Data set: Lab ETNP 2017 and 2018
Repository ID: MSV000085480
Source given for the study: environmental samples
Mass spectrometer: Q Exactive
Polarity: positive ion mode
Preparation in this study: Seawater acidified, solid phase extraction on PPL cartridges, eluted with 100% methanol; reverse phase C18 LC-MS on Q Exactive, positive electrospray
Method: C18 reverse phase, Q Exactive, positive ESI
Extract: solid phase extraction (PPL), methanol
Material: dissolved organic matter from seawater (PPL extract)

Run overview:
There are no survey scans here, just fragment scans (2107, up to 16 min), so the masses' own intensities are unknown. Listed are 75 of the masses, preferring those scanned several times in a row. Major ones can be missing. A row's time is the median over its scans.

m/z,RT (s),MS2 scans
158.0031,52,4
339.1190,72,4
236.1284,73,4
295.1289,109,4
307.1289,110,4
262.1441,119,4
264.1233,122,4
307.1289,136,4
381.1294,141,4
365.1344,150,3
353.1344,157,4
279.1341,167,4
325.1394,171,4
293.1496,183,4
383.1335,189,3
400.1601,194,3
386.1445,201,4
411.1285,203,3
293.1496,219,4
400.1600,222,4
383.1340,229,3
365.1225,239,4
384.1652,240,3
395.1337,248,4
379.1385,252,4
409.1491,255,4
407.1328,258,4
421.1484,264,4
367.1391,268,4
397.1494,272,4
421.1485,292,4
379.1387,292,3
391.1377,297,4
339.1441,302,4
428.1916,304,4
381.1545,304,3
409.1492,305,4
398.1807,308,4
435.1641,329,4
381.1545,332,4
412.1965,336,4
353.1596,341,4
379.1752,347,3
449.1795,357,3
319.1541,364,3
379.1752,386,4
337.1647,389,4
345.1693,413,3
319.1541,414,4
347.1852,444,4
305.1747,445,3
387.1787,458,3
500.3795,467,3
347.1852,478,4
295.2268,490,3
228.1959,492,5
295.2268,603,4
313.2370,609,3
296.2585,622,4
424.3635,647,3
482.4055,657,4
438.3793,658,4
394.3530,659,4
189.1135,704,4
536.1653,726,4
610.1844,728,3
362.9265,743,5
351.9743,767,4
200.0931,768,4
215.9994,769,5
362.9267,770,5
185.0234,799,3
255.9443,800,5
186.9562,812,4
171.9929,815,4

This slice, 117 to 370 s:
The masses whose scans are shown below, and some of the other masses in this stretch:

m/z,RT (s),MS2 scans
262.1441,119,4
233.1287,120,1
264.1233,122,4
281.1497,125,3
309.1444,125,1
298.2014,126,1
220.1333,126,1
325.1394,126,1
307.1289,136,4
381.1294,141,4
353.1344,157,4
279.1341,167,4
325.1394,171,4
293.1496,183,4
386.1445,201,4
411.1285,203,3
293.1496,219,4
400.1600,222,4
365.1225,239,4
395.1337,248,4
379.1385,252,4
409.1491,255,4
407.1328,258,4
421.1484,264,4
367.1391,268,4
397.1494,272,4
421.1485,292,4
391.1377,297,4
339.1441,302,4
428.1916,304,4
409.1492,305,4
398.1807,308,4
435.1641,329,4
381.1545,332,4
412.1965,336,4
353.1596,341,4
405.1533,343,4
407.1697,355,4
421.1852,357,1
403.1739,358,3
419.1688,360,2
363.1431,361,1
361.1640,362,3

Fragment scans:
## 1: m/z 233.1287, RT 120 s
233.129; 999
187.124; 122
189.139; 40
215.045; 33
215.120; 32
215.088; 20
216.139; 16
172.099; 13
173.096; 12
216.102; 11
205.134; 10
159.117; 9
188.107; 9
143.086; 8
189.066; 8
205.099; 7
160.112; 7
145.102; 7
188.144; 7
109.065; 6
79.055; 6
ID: C13H17N2O2+; most likely C13H16N2O2 as [M+H]+. No structure assigned.
Annotated peaks: 79.055 = C6H7+; 109.065 = C7H9O+; 143.086 = C11H11+ (C2H6N2O2 lost); 145.102 = C11H13+ (C2H4N2O2 lost); 159.117 = C12H15+ (CH2N2O2 lost); 160.112 = C11H14N+ (C2H3NO2 lost); 172.099 = C11H12N2+•; 173.096 = C12H13O+ (CH4N2O lost); 187.124 = C12H15N2+ (CH2O2 lost); 188.107 = C12H14NO+ (CH3NO lost); 189.066 = C10H9N2O2+ (C3H8 lost); 189.139 = C12H17N2+ (CO2 lost); 205.134 = C12H17N2O+ (CO lost); 216.102 = C13H14NO2+ (NH3 lost); 233.129 = precursor

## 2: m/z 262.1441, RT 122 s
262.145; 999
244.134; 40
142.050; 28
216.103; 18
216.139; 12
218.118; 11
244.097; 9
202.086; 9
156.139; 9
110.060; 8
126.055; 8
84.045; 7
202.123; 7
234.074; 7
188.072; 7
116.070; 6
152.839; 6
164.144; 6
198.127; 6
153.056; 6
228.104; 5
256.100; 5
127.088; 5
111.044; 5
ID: The ion is C15H20NO3+.
Annotated peaks: 84.045 = C4H6NO+; 110.060 = C6H8NO+; 111.044 = C6H7O2+; 116.070 = C5H10NO2+; 126.055 = C6H8NO2+; 142.050 = C6H8NO3+; 164.144 = C11H18N+ (C4H2O3 lost); 188.072 = C11H10NO2+ (C4H10O lost); 198.127 = C14H16N+ (CH2O2 + H2O lost); 202.086 = C12H12NO2+ (C3H8O lost); 202.123 = C13H16NO+ (C2H4O2 lost); 216.103 = C13H14NO2+ (C2H6O lost); 216.139 = C14H18NO+ (CH2O2 lost); 218.118 = C13H16NO2+ (C2H4O lost); 244.134 = C15H18NO2+ (H2O lost); 262.145 = precursor

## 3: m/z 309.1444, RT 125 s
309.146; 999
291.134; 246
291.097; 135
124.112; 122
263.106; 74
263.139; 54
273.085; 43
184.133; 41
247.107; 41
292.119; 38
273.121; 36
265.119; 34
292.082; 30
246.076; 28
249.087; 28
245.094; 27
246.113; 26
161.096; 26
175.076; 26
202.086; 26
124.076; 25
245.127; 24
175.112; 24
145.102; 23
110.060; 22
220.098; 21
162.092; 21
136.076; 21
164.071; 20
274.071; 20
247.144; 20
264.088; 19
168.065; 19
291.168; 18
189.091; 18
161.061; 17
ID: The ion is C15H21N2O5+.
Annotated peaks: 110.060 = C6H8NO+; 124.076 = C7H10NO+; 124.112 = C8H14N+; 136.076 = C8H10NO+; 145.102 = C11H13+; 161.061 = C10H9O2+; 161.096 = C11H13O+; 162.092 = C10H12NO+; 164.071 = C9H10NO2+; 168.065 = C8H10NO3+; 175.076 = C11H11O2+; 175.112 = C12H15O+; 184.133 = C10H18NO2+; 189.091 = C12H13O2+; 202.086 = C12H12NO2+; 220.098 = C12H14NO3+ (C3H7NO2 lost); 246.076 = C13H12NO4+; 246.113 = C14H16NO3+ (CH5NO2 lost); 247.107 = C13H15N2O3+ (C2H6O2 lost); 247.144 = C14H19N2O2+ (CH2O3 lost); 249.087 = C12H13N2O4+ (C3H8O lost); 263.139 = C14H19N2O3+ (CH2O2 lost); 264.088 = C13H14NO5+ (C2H7N lost); 265.119 = C13H17N2O4+ (C2H4O lost); 291.134 = C15H19N2O4+ (H2O lost); 309.146 = precursor

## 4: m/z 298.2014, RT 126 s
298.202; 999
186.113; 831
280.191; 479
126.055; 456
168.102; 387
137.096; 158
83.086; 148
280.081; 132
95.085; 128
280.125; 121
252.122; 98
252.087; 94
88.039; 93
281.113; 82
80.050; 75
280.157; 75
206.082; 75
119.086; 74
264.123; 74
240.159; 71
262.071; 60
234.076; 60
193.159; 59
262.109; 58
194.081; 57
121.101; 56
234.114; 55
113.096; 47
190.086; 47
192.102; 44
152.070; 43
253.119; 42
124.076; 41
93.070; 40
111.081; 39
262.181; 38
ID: The ion is C16H28NO4+.
Annotated peaks: 80.050 = C5H6N+; 83.086 = C6H11+; 88.039 = C3H6NO2+; 93.070 = C7H9+; 95.085 = C7H11+; 111.081 = C7H11O+; 113.096 = C7H13O+; 119.086 = C9H11+; 121.101 = C9H13+; 124.076 = C7H10NO+; 126.055 = C6H8NO2+; 137.096 = C9H13O+; 152.070 = C8H10NO2+; 168.102 = C9H14NO2+; 186.113 = C9H16NO3+; 193.159 = C13H21O+; 240.159 = C13H22NO3+ (C3H6O lost); 262.181 = C16H24NO2+ (2 H2O lost); 280.191 = C16H26NO3+ (H2O lost); 298.202 = precursor

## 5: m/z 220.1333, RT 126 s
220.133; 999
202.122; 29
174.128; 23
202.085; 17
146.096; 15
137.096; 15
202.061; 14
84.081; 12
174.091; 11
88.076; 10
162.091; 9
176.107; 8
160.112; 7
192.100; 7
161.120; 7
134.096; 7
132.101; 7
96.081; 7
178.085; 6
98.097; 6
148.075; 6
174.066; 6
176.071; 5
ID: The ion is C13H18NO2+.
Annotated peaks: 84.081 = C5H10N+; 88.076 = C4H10NO+; 96.081 = C6H10N+; 98.097 = C6H12N+; 132.101 = C6H14NO2+ (C7H4 lost); 134.096 = C9H12N+ (C4H6O2 lost); 137.096 = C9H13O+ (C4H5NO lost); 146.096 = C10H12N+ (C3H6O2 lost); 148.075 = C9H10NO+ (C4H8O lost); 160.112 = C11H14N+ (C2H4O2 lost); 161.120 = C11H15N+•; 162.091 = C10H12NO+ (C3H6O lost); 174.091 = C11H12NO+ (C2H6O lost); 174.128 = C12H16N+ (CH2O2 lost); 176.071 = C10H10NO2+ (C3H8 lost); 176.107 = C11H14NO+ (C2H4O lost); 202.122 = C13H16NO+ (H2O lost); 220.133 = precursor
Ranked candidates for C13H17NO2 [M+H]+: 11% Dihydrosecurinine, O=C1CC2=CCC3CC2(O1)C1CCCCN31; 89% other

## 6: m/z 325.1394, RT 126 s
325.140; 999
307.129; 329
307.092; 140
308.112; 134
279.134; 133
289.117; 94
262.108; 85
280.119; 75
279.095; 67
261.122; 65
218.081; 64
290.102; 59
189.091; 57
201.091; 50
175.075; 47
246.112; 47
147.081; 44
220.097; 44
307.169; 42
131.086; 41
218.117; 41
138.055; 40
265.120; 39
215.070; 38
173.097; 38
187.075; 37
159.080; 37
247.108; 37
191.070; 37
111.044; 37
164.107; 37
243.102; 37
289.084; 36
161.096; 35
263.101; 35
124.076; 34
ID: The ion is C15H21N2O6+.
Annotated peaks: 111.044 = C6H7O2+; 124.076 = C7H10NO+; 131.086 = C10H11+; 138.055 = C7H8NO2+; 147.081 = C10H11O+; 159.080 = C11H11O+; 161.096 = C11H13O+; 164.107 = C10H14NO+; 173.097 = C12H13O+; 175.075 = C11H11O2+; 187.075 = C12H11O2+; 189.091 = C12H13O2+; 191.070 = C11H11O3+; 201.091 = C13H13O2+; 215.070 = C13H11O3+; 218.081 = C12H12NO3+; 218.117 = C13H16NO2+; 220.097 = C12H14NO3+; 246.112 = C14H16NO3+ (CH5NO3 lost); 247.108 = C13H15N2O3+ (C2H6O3 lost); 262.108 = C14H16NO4+ (CH5NO2 lost); 279.134 = C14H19N2O4+ (CH2O2 lost); 280.119 = C14H18NO5+ (CH3NO lost); 290.102 = C15H16NO5+ (H2O + NH3 lost); 307.129 = C15H19N2O5+ (H2O lost); 325.140 = precursor

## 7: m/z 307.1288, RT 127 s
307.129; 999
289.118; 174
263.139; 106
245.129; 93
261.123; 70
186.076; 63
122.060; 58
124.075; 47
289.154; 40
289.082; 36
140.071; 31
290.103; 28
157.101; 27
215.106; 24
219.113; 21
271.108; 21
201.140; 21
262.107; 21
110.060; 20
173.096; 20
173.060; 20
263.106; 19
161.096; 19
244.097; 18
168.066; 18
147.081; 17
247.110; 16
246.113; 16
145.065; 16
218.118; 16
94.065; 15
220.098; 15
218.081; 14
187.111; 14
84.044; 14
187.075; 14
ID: The ion is C15H19N2O5+.
Annotated peaks: 84.044 = C4H6NO+; 94.065 = C6H8N+; 110.060 = C6H8NO+; 122.060 = C7H8NO+; 124.075 = C7H10NO+; 140.071 = C7H10NO2+; 145.065 = C10H9O+; 147.081 = C10H11O+; 157.101 = C12H13+; 161.096 = C11H13O+; 168.066 = C8H10NO3+; 173.060 = C11H9O2+; 173.096 = C12H13O+; 186.076 = C8H12NO4+; 187.111 = C13H15O+; 218.081 = C12H12NO3+ (C3H7NO2 lost); 218.118 = C13H16NO2+ (C2H3NO3 lost); 219.113 = C12H15N2O2+ (C3H4O3 lost); 220.098 = C12H14NO3+ (C3H5NO2 lost); 244.097 = C14H14NO3+ (CH5NO2 lost); 245.129 = C14H17N2O2+ (CH2O3 lost); 246.113 = C14H16NO3+ (CH3NO2 lost); 261.123 = C14H17N2O3+ (CH2O2 lost); 262.107 = C14H16NO4+ (CH3NO lost); 263.139 = C14H19N2O3+ (CO2 lost); 271.108 = C15H15N2O3+ (2 H2O lost); 289.118 = C15H17N2O4+ (H2O lost); 290.103 = C15H16NO5+ (NH3 lost); 307.129 = precursor

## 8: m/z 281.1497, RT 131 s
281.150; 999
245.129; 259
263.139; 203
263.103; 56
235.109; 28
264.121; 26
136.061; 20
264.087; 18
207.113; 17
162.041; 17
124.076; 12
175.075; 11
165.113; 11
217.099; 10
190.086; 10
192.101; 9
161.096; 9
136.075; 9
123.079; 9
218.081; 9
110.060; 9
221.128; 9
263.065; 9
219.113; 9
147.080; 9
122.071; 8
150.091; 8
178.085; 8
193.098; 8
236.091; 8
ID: The ion is C14H21N2O4+.
Annotated peaks: 124.076 = C7H10NO+; 136.061 = C4H10NO4+; 165.113 = C7H17O4+; 175.075 = C11H11O2+; 207.113 = C11H15N2O2+ (C3H6O2 lost); 245.129 = C14H17N2O2+ (2 H2O lost); 263.139 = C14H19N2O3+ (H2O lost); 281.150 = precursor
Ranked candidates for C14H20N2O4 [M+H]+: 16% NCCCC(NC(Cc1ccccc1)C(=O)O)C(=O)O; 9% 2,5-bis(propylamino)terephthalic acid, CCCNc1cc(C(=O)O)c(NCCC)cc1C(=O)O; 75% other

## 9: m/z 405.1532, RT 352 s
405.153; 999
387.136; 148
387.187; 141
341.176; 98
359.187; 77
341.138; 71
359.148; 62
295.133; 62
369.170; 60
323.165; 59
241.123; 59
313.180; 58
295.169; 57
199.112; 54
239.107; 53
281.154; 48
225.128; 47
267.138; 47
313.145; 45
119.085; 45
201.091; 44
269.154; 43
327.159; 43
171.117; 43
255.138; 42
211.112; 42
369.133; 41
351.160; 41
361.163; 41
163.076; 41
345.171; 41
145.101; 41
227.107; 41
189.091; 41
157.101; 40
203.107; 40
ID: Ion formula probably C21H25O8+. This scan alone may not settle the call.
Annotated peaks: 119.085 = C9H11+; 145.101 = C11H13+; 157.101 = C12H13+; 163.076 = C10H11O2+; 171.117 = C13H15+; 189.091 = C12H13O2+; 199.112 = C14H15O+; 201.091 = C13H13O2+; 203.107 = C13H15O2+; 211.112 = C15H15O+; 225.128 = C16H17O+; 227.107 = C15H15O2+; 239.107 = C16H15O2+; 241.123 = C16H17O2+; 255.138 = C17H19O2+; 267.138 = C18H19O2+; 269.154 = C18H21O2+; 281.154 = C19H21O2+; 295.133 = C19H19O3+; 327.159 = C20H23O4+ (CH2O4 lost); 341.138 = C20H21O5+ (CH2O2 + H2O lost); 369.133 = C21H21O6+ (2 H2O lost); 405.153 = precursor

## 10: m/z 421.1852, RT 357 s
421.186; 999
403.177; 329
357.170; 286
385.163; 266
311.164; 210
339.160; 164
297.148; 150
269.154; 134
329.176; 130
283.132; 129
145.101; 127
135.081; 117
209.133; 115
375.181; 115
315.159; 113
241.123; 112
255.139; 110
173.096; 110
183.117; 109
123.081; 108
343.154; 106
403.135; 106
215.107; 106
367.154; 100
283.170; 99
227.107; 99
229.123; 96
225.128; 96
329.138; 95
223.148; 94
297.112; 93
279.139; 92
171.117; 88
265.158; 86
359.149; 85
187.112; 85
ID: C22H29O8+; most likely C22H28O8 as [M+H]+. No structure assigned.
Annotated peaks: 123.081 = C8H11O+; 135.081 = C9H11O+; 145.101 = C11H13+; 171.117 = C13H15+; 173.096 = C12H13O+; 183.117 = C14H15+; 187.112 = C13H15O+; 209.133 = C16H17+; 215.107 = C14H15O2+; 223.148 = C17H19+; 225.128 = C16H17O+; 227.107 = C15H15O2+; 229.123 = C15H17O2+; 241.123 = C16H17O2+; 265.158 = C19H21O+; 269.154 = C18H21O2+; 279.139 = C19H19O2+; 283.132 = C18H19O3+; 283.170 = C19H23O2+; 297.148 = C19H21O3+; 311.164 = C20H23O3+; 315.159 = C19H23O4+; 329.138 = C19H21O5+ (C3H8O3 lost); 329.176 = C20H25O4+ (C2H4O4 lost); 339.160 = C21H23O4+; 343.154 = C20H23O5+ (C2H6O3 lost); 357.170 = C21H25O5+ (CH2O2 + H2O lost); 359.149 = C20H23O6+ (C2H6O2 lost); 367.154 = C22H23O5+ (3 H2O lost); 375.181 = C21H27O6+ (CH2O2 lost); 403.177 = C22H27O7+ (H2O lost); 421.186 = precursor

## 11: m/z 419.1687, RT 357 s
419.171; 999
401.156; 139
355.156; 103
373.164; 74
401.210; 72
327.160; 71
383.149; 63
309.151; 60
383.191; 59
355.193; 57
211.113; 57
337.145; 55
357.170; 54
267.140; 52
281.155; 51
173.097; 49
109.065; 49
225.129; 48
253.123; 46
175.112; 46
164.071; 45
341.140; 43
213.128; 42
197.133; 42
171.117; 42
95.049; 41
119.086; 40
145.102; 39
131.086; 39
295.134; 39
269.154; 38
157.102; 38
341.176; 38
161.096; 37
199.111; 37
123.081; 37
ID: The ion is C22H27O8+.
Annotated peaks: 95.049 = C6H7O+; 109.065 = C7H9O+; 119.086 = C9H11+; 123.081 = C8H11O+; 131.086 = C10H11+; 145.102 = C11H13+; 157.102 = C12H13+; 161.096 = C11H13O+; 171.117 = C13H15+; 173.097 = C12H13O+; 175.112 = C12H15O+; 197.133 = C15H17+; 199.111 = C14H15O+; 213.128 = C15H17O+; 225.129 = C16H17O+; 253.123 = C17H17O2+; 269.154 = C18H21O2+; 295.134 = C19H19O3+; 337.145 = C21H21O4+; 341.176 = C21H25O4+ (CH2O4 lost); 357.170 = C21H25O5+ (CH2O3 lost); 373.164 = C21H25O6+ (CH2O2 lost); 383.149 = C22H23O6+ (2 H2O lost); 419.171 = precursor

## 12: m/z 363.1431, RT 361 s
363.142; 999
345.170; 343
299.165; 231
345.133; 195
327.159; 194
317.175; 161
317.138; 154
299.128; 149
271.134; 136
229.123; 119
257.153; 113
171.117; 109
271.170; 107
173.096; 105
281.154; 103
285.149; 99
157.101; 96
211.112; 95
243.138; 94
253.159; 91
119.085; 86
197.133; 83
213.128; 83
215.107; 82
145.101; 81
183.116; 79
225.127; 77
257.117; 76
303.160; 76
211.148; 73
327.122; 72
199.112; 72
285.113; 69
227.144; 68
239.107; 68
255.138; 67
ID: Mass differences fit H2O to 345.133, 2 H2O to 327.122, CH2O2 to 317.138. Fragments with one fitting formula: 171.117 C13H15+, 157.101 C12H13+, 145.101 C11H13+, 119.085 C9H11+.

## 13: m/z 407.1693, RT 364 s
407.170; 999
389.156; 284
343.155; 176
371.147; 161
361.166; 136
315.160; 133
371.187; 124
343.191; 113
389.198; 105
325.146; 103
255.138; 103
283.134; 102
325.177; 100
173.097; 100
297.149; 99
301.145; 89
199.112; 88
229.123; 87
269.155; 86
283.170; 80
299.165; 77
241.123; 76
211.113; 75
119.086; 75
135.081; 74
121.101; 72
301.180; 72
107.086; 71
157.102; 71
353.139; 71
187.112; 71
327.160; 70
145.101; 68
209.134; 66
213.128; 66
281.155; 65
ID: C21H27O8+; most likely C21H26O8 as [M+H]+. No structure assigned.
Annotated peaks: 107.086 = C8H11+; 119.086 = C9H11+; 121.101 = C9H13+; 135.081 = C9H11O+; 145.101 = C11H13+; 157.102 = C12H13+; 173.097 = C12H13O+; 187.112 = C13H15O+; 199.112 = C14H15O+; 211.113 = C15H15O+; 213.128 = C15H17O+; 229.123 = C15H17O2+; 241.123 = C16H17O2+; 255.138 = C17H19O2+; 269.155 = C18H21O2+; 283.134 = C18H19O3+; 283.170 = C19H23O2+; 297.149 = C19H21O3+; 301.180 = C19H25O3+; 315.160 = C19H23O4+ (C2H4O4 lost); 327.160 = C20H23O4+ (CH4O4 lost); 343.155 = C20H23O5+ (CH2O2 + H2O lost); 353.139 = C21H21O5+ (3 H2O lost); 407.170 = precursor

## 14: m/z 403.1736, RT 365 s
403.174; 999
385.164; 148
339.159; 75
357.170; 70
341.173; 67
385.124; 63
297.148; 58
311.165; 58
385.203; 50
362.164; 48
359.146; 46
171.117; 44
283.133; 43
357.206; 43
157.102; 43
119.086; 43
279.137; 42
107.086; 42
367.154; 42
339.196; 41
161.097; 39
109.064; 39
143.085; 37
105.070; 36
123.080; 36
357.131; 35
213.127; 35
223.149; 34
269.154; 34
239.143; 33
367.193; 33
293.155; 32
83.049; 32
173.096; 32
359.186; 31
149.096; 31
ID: Ion formula probably C20H28NaO7+. This scan alone may not settle the call.
Annotated peaks: 83.049 = C5H7O+; 105.070 = C8H9+; 107.086 = C8H11+; 109.064 = C7H9O+; 119.086 = C9H11+; 123.080 = C8H11O+; 143.085 = C11H11+; 149.096 = C10H13O+; 157.102 = C12H13+; 161.097 = C11H13O+; 171.117 = C13H15+; 173.096 = C12H13O+; 213.127 = C15H17O+; 223.149 = C17H19+; 239.143 = C17H19O+; 269.154 = C18H21O2+; 279.137 = C19H19O2+; 283.133 = C18H19O3+; 297.148 = C19H21O3+; 311.165 = C20H23O3+; 341.173 = C19H26NaO4+ (CH2O3 lost); 357.131 = C18H22NaO6+ (C2H6O lost); 359.146 = C18H24NaO6+ (C2H4O lost); 403.174 = precursor

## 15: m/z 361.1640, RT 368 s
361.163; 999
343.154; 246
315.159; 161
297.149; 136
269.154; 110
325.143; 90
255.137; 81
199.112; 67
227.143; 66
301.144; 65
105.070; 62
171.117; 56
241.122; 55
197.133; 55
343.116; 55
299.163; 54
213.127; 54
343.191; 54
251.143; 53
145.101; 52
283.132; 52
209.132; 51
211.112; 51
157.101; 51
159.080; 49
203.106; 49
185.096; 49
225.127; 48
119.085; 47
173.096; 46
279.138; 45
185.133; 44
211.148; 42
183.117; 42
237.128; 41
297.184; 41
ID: C20H25O6+; most likely C20H24O6 as [M+H]+. No structure assigned.
Annotated peaks: 105.070 = C8H9+; 119.085 = C9H11+; 145.101 = C11H13+; 157.101 = C12H13+; 159.080 = C11H11O+; 171.117 = C13H15+; 173.096 = C12H13O+; 183.117 = C14H15+; 185.096 = C13H13O+; 185.133 = C14H17+; 197.133 = C15H17+; 199.112 = C14H15O+; 203.106 = C13H15O2+; 209.132 = C16H17+; 211.112 = C15H15O+; 211.148 = C16H19+; 213.127 = C15H17O+; 225.127 = C16H17O+; 227.143 = C16H19O+; 237.128 = C17H17O+; 241.122 = C16H17O2+; 251.143 = C18H19O+; 269.154 = C18H21O2+ (C2H4O4 lost); 279.138 = C19H19O2+; 283.132 = C18H19O3+ (C2H6O3 lost); 297.149 = C19H21O3+ (CH2O2 + H2O lost); 301.144 = C18H21O4+ (C2H4O2 lost); 315.159 = C19H23O4+ (CH2O2 lost); 325.143 = C20H21O4+ (2 H2O lost); 343.154 = C20H23O5+ (H2O lost); 361.163 = precursor

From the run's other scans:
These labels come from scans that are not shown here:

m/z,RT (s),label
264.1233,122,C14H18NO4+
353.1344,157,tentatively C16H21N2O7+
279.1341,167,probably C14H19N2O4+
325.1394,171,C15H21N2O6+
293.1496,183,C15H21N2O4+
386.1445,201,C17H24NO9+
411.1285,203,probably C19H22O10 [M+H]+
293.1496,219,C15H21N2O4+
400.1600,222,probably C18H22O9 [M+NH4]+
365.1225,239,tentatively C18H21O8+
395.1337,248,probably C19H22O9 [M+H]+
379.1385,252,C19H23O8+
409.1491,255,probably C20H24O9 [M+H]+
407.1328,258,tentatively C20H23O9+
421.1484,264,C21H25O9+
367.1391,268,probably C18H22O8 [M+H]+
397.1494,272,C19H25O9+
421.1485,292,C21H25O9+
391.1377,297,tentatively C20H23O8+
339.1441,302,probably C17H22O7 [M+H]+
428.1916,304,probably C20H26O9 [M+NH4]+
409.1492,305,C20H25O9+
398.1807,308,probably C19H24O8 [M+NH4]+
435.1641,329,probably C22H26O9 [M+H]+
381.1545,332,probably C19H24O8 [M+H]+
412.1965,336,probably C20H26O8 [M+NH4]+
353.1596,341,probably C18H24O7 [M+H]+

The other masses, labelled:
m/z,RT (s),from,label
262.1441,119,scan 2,C15H20NO3+
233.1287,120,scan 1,probably C13H16N2O2 [M+H]+
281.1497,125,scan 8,C14H21N2O4+
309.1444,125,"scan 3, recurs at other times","C15H21N2O5+ (perhaps background, or a peak's tail)"
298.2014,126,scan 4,C16H28NO4+
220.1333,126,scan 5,C13H18NO2+
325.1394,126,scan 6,C15H21N2O6+
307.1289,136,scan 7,C15H19N2O5+
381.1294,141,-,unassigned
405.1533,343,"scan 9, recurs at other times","tentatively C21H25O8+ (perhaps background, or a peak's tail)"
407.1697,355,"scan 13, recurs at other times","probably C21H26O8 [M+H]+ (perhaps background, or a peak's tail)"
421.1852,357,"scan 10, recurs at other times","probably C22H28O8 [M+H]+ (perhaps background, or a peak's tail)"
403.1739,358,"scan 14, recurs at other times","tentatively C20H28NaO7+ (perhaps background, or a peak's tail)"
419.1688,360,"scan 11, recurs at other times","C22H27O8+ (perhaps background, or a peak's tail)"
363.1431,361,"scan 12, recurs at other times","unassigned (perhaps background, or a peak's tail)"
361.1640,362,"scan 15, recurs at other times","probably C20H24O6 [M+H]+ (perhaps background, or a peak's tail)"